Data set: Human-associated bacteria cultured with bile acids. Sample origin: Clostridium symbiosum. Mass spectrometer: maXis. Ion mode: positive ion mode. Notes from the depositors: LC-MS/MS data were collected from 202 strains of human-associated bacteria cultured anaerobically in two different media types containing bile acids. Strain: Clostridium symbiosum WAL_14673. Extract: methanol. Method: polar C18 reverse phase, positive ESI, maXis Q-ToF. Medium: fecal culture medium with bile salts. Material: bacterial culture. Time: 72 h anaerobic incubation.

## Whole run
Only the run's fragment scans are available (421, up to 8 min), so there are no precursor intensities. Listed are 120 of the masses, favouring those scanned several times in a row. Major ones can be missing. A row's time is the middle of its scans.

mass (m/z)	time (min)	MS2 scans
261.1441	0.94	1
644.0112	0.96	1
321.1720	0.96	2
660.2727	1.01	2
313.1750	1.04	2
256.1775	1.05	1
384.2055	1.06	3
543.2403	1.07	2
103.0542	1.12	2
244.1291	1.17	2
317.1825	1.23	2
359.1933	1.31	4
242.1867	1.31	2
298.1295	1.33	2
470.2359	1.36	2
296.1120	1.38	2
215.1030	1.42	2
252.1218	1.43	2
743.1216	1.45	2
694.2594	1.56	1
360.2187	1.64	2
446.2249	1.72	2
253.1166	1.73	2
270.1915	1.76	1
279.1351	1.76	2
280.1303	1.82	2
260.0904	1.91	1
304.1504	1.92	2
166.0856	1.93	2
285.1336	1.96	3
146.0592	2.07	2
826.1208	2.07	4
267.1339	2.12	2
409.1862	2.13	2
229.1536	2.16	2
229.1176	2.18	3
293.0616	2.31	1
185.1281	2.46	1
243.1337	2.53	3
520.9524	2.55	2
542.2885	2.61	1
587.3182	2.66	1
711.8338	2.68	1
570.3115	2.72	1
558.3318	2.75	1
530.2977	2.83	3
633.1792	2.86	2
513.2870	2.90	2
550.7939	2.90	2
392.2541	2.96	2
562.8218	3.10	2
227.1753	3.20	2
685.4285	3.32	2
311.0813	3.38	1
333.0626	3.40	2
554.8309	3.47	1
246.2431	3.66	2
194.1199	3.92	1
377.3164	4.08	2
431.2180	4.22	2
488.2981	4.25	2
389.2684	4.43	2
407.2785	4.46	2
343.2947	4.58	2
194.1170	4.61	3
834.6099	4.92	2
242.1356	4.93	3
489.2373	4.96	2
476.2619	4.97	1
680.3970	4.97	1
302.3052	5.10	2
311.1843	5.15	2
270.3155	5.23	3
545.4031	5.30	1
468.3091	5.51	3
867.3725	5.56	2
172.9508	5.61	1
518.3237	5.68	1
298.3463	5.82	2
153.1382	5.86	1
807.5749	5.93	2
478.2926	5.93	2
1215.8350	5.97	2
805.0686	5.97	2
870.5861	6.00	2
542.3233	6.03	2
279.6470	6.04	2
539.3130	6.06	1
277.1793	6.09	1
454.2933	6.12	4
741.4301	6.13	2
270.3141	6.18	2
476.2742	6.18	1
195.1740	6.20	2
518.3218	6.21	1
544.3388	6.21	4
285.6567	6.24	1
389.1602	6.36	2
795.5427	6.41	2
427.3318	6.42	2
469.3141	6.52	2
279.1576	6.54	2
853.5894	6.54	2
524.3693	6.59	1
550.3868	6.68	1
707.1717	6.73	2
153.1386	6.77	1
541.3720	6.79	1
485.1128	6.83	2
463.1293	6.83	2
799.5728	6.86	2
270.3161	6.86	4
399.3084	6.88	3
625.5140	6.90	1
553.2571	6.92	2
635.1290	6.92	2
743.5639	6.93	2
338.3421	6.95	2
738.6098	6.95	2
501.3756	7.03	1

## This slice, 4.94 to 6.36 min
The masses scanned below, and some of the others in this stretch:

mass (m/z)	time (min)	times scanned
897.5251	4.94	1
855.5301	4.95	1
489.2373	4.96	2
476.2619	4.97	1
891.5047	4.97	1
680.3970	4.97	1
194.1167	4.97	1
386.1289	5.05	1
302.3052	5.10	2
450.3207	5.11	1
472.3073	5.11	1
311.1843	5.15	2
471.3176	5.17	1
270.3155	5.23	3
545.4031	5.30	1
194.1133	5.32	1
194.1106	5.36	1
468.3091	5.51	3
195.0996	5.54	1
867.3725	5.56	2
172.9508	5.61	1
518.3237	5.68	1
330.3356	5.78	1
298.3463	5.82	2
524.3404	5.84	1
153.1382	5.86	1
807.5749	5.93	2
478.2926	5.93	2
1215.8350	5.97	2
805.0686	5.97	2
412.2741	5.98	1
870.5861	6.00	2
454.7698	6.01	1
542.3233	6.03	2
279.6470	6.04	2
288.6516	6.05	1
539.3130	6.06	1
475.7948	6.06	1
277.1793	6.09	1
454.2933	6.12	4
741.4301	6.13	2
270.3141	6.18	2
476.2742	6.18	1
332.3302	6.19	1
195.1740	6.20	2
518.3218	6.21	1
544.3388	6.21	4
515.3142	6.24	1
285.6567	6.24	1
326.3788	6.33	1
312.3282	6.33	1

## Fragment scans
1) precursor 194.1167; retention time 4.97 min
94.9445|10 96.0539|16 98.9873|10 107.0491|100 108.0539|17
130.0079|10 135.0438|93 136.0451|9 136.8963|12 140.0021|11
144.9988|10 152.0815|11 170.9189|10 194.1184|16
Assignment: Ion formula C11H16NO2+; adduct and structure open. A better scan would help confirm this. (p = 0.98).
Peak formulas, by exact mass:
  107.0491 = C7H7O+ loss of C4H9NO
  135.0438 = C8H7O2+ loss of C3H9N
  194.1184 = C11H16NO2+ (precursor)

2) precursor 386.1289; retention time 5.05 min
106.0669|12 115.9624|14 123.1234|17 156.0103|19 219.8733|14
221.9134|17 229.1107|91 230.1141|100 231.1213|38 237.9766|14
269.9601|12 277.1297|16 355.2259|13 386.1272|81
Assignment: C18H20N5O3S+; most likely C18H19N5O3S as [M+H]+. No structure assigned.

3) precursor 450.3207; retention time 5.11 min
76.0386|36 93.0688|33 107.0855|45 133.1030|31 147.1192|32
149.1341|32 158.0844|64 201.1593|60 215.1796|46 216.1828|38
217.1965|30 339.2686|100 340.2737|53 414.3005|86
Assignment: [M+H]+ of C26H43NO5; probably glycodeoxycholic acid, CC(CCC(=O)NCC(=O)O)C1CCC2C3CCC4CC(O)CCC4(C)C3CC(O)C12C or a near isomer.

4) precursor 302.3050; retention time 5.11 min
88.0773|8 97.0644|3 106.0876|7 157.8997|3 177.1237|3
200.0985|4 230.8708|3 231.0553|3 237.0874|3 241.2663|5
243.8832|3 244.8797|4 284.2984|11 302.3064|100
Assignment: Tentative composition C18H40NO2+.

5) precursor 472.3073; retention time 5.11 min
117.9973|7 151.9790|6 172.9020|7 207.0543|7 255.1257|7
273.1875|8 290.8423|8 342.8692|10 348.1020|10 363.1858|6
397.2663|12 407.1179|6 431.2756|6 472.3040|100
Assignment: Tentative composition C28H42NO5+. A better scan would help confirm this.

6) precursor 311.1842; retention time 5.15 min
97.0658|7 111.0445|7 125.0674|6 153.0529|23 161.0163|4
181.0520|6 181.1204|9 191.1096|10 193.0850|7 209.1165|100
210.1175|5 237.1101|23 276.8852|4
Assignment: Tentative composition C17H27O5+. A better scan would help confirm this. (p = 0.81).
Chance of each structure for C17H26O5 [M+H]+:
  COCCCOc1cc(CC(C(=O)O)C(C)C)ccc1OC, p=0.12
  none of these, p=0.88
Peak formulas, by exact mass:
  111.0445 = C6H7O2+
  193.0850 = C11H13O3+ loss of C6H14O2
  209.1165 = C12H17O3+ loss of C5H10O2

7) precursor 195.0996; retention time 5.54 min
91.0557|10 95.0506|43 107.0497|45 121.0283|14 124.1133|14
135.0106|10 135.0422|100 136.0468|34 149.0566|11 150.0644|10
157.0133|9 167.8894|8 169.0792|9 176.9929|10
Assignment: Tentative composition C9H16NaO3+. A better scan would help confirm this. (p = 0.79).
Peak formulas, by exact mass:
  107.0497 = C7H7O+
  135.0422 = C6H8NaO2+ loss of C3H8O
  149.0566 = C7H10NaO2+ loss of C2H6O

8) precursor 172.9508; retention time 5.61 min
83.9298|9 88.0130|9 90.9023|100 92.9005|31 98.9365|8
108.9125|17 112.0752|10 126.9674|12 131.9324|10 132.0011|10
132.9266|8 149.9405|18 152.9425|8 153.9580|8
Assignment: Reads as inorganic or metal-containing ion. (p = 0.65)

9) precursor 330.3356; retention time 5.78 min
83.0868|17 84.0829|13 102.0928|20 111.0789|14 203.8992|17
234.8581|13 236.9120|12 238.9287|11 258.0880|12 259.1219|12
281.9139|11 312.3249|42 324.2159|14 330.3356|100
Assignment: Tentative composition C20H44NO2+.

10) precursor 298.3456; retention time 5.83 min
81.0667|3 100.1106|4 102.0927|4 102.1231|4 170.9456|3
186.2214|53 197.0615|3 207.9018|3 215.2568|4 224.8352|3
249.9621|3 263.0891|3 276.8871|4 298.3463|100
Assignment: Ion formula C20H44N+; adduct and structure open. A better scan would help confirm this. (p = 0.97).
Peak formulas, by exact mass:
  186.2214 = C12H28N+ loss of C8H16
  298.3463 = C20H44N+ (precursor)

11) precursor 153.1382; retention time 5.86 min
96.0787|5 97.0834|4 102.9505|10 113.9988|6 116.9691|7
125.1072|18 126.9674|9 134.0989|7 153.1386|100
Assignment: Ion formula C9H17N2+; adduct and structure open.

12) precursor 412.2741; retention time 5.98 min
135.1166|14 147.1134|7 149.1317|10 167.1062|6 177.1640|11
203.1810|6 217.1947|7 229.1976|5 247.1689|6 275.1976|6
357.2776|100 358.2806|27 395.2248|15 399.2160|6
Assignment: By mass alone: 149.1317 C11H17+, 135.1166 C10H15+.

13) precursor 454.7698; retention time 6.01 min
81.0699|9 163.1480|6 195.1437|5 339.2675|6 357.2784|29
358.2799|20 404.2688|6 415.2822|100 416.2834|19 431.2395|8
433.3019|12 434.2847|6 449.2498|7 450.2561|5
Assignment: By mass alone: 163.1480 C12H19+, 81.0699 C6H9+.

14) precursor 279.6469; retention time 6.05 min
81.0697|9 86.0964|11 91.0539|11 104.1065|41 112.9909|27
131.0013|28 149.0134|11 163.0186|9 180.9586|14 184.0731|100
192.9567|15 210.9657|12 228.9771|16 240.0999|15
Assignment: Unknown.

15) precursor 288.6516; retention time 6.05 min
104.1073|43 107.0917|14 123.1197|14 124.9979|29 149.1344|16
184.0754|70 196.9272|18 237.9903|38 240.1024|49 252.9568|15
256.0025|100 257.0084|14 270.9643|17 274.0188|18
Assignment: Unassigned.

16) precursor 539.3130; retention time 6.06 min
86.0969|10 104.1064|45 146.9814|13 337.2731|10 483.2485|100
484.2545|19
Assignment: Precursor loses C4H8 to 483.2485. By mass alone: 104.1064 C5H14NO+, 86.0969 C5H12N+. Commonly read as 104.1064 (choline), though other structures fit.

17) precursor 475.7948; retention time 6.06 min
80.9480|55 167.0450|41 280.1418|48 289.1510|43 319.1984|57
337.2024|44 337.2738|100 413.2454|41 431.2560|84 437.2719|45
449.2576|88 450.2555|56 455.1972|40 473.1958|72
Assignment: No annotation.

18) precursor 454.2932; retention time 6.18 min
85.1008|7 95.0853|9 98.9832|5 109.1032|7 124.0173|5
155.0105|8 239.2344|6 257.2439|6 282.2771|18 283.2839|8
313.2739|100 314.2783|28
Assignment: Fragments are those of a lysophosphatidylethanolamine. Mass fits LPE 16:0, C21H44NO7P, as [M+H]+.
Peak formulas, by exact mass:
  85.1008 = C6H13+
  95.0853 = C7H11+
  98.9832 = H4O4P+
  155.0105 = C3H8O5P+
  313.2739 = C19H37O3+ loss of C2H8NO4P

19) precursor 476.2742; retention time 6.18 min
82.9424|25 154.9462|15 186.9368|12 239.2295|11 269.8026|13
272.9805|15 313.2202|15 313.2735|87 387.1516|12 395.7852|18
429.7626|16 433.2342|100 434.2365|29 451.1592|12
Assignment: Appears at about the same time as scan 18, and together they fit one molecule, C21H44NO7P, as [M+H]+ there and [M+Na]+ here. A weak lead: LPE 16:0, C21H44NO7P, [M+Na]+.

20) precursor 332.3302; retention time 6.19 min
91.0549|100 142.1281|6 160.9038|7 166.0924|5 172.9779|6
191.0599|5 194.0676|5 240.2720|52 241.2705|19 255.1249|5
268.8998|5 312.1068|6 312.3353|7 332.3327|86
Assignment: [M]+ of C23H42N; a weak lead is Benzyl-dimethyl-tetradecylammonium, CCCCCCCCCCCCCC[N+](C)(C)Cc1ccccc1 or something close to it. (p = 0.56). Class: Benzene and substituted derivatives.
Peak formulas, by exact mass:
  91.0549 = C7H7+
  332.3327 = C23H42N+ (precursor)

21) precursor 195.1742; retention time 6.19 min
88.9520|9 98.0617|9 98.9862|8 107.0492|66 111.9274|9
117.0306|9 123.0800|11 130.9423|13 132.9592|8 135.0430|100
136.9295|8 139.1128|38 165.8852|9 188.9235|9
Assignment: Ion formula C13H23O+; adduct and structure open. A better scan would help confirm this.

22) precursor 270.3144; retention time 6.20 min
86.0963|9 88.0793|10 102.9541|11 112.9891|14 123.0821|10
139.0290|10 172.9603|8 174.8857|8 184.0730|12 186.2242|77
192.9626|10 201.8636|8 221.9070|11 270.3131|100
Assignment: By mass alone: 86.0963 C5H12N+.

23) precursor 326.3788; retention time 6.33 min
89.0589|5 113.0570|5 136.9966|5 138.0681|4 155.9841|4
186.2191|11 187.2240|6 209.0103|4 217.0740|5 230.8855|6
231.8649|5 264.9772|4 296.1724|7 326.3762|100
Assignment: Tentative composition C22H48N+.

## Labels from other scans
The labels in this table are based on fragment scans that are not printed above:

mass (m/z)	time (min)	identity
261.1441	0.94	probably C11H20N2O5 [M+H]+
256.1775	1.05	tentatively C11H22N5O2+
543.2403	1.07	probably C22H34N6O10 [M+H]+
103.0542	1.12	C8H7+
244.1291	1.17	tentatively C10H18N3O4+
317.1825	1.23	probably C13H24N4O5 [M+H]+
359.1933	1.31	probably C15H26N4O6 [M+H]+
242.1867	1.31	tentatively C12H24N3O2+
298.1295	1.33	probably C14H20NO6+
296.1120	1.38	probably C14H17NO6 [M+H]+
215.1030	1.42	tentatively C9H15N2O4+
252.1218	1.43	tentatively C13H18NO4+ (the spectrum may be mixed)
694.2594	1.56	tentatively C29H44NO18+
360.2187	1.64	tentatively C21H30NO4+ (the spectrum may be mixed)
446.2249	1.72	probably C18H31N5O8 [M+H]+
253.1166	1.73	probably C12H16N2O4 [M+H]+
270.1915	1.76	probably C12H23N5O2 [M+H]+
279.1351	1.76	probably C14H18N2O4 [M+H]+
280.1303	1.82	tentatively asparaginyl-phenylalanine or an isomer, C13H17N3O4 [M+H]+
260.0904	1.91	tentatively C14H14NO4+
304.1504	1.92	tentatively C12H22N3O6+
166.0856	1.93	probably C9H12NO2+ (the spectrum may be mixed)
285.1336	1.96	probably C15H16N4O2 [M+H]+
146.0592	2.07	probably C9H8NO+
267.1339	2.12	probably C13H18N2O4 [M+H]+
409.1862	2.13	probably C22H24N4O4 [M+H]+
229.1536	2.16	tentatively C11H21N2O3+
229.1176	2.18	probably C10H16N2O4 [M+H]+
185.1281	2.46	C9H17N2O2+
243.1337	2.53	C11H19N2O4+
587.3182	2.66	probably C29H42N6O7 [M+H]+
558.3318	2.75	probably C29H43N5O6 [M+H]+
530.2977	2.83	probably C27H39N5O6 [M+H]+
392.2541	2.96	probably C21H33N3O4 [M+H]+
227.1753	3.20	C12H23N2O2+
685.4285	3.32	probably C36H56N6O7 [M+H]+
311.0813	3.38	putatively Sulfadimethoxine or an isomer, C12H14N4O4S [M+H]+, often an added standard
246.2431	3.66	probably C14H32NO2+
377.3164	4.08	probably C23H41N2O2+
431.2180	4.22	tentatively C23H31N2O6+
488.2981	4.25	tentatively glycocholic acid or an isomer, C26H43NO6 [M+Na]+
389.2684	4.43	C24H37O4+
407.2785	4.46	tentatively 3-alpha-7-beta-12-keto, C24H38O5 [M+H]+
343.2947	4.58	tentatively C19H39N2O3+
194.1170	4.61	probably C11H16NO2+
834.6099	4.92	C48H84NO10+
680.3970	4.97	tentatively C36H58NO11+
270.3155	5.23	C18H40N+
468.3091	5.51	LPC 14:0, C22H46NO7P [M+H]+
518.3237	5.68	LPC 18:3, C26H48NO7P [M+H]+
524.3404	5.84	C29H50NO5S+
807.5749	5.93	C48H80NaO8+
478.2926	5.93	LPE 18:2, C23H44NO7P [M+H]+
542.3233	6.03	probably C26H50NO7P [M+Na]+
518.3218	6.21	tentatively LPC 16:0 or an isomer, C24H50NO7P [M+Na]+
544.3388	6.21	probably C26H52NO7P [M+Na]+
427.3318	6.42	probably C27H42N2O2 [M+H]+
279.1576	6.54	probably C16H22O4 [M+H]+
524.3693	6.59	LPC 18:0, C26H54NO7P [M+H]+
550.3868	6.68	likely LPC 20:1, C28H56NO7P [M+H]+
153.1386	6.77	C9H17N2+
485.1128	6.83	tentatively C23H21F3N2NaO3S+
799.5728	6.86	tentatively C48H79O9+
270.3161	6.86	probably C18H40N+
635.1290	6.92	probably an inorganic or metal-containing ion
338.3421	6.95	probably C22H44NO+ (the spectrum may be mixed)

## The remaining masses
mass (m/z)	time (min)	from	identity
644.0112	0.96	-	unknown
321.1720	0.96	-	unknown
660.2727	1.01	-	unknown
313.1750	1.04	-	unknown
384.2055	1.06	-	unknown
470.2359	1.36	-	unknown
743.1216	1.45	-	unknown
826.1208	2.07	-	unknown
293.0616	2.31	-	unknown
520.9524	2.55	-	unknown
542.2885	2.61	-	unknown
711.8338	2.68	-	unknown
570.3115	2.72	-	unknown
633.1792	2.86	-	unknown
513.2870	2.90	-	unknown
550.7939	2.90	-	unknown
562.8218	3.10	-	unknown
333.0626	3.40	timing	probably [M+Na]+ of the molecule that gives 311.0813 (putatively Sulfadimethoxine or an isomer), often an added standard
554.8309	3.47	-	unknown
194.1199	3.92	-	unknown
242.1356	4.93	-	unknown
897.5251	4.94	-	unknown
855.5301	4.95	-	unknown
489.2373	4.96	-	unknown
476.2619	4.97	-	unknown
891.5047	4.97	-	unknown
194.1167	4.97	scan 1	probably C11H16NO2+
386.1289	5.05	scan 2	probably C18H19N5O3S [M+H]+
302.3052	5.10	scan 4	tentatively C18H40NO2+
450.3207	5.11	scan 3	likely glycodeoxycholic acid or an isomer, C26H43NO5 [M+H]+
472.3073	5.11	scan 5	tentatively C28H42NO5+
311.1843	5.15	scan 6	tentatively C17H27O5+
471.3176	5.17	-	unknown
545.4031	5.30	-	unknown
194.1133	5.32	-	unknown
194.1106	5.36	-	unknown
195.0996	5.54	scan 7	tentatively C9H16NaO3+
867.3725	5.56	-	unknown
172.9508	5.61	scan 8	probably an inorganic or metal-containing ion
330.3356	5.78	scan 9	tentatively C20H44NO2+
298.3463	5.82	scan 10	probably C20H44N+
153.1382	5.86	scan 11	probably C9H17N2+
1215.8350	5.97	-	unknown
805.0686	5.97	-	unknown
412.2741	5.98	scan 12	unknown
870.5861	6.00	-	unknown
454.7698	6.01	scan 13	unknown
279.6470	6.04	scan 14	unknown
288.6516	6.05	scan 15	unknown
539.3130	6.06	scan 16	unknown
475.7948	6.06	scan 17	unknown
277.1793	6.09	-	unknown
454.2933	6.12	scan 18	LPE 16:0, C21H44NO7P [M+H]+
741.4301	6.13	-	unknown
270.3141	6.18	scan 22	unknown
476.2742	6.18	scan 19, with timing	probably [M+Na]+ of the molecule that gives 454.2933 (LPE 16:0)
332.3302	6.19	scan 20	tentatively Benzyl-dimethyl-tetradecylammonium or an isomer, C23H42N [M]+, usually a lab contaminant
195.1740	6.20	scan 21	probably C13H23O+
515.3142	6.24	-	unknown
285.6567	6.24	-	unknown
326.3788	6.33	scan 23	tentatively C22H48N+
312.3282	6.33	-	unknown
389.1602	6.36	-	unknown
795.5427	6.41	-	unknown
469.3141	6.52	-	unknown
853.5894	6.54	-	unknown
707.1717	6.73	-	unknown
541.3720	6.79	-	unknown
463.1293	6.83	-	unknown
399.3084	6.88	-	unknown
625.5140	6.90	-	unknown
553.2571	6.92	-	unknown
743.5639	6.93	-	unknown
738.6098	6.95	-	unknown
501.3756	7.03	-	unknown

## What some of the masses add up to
- At 3.38 min, 2 masses probably come from one molecule, putatively Sulfadimethoxine or an isomer (C12H14N4O4S), often an added standard: 311.0813 [M+H]+ and 333.0626 [M+Na]+.
- At 6.12 min, 2 masses probably come from one molecule, LPE 16:0 (C21H44NO7P): 454.2933 [M+H]+ and 476.2742 [M+Na]+.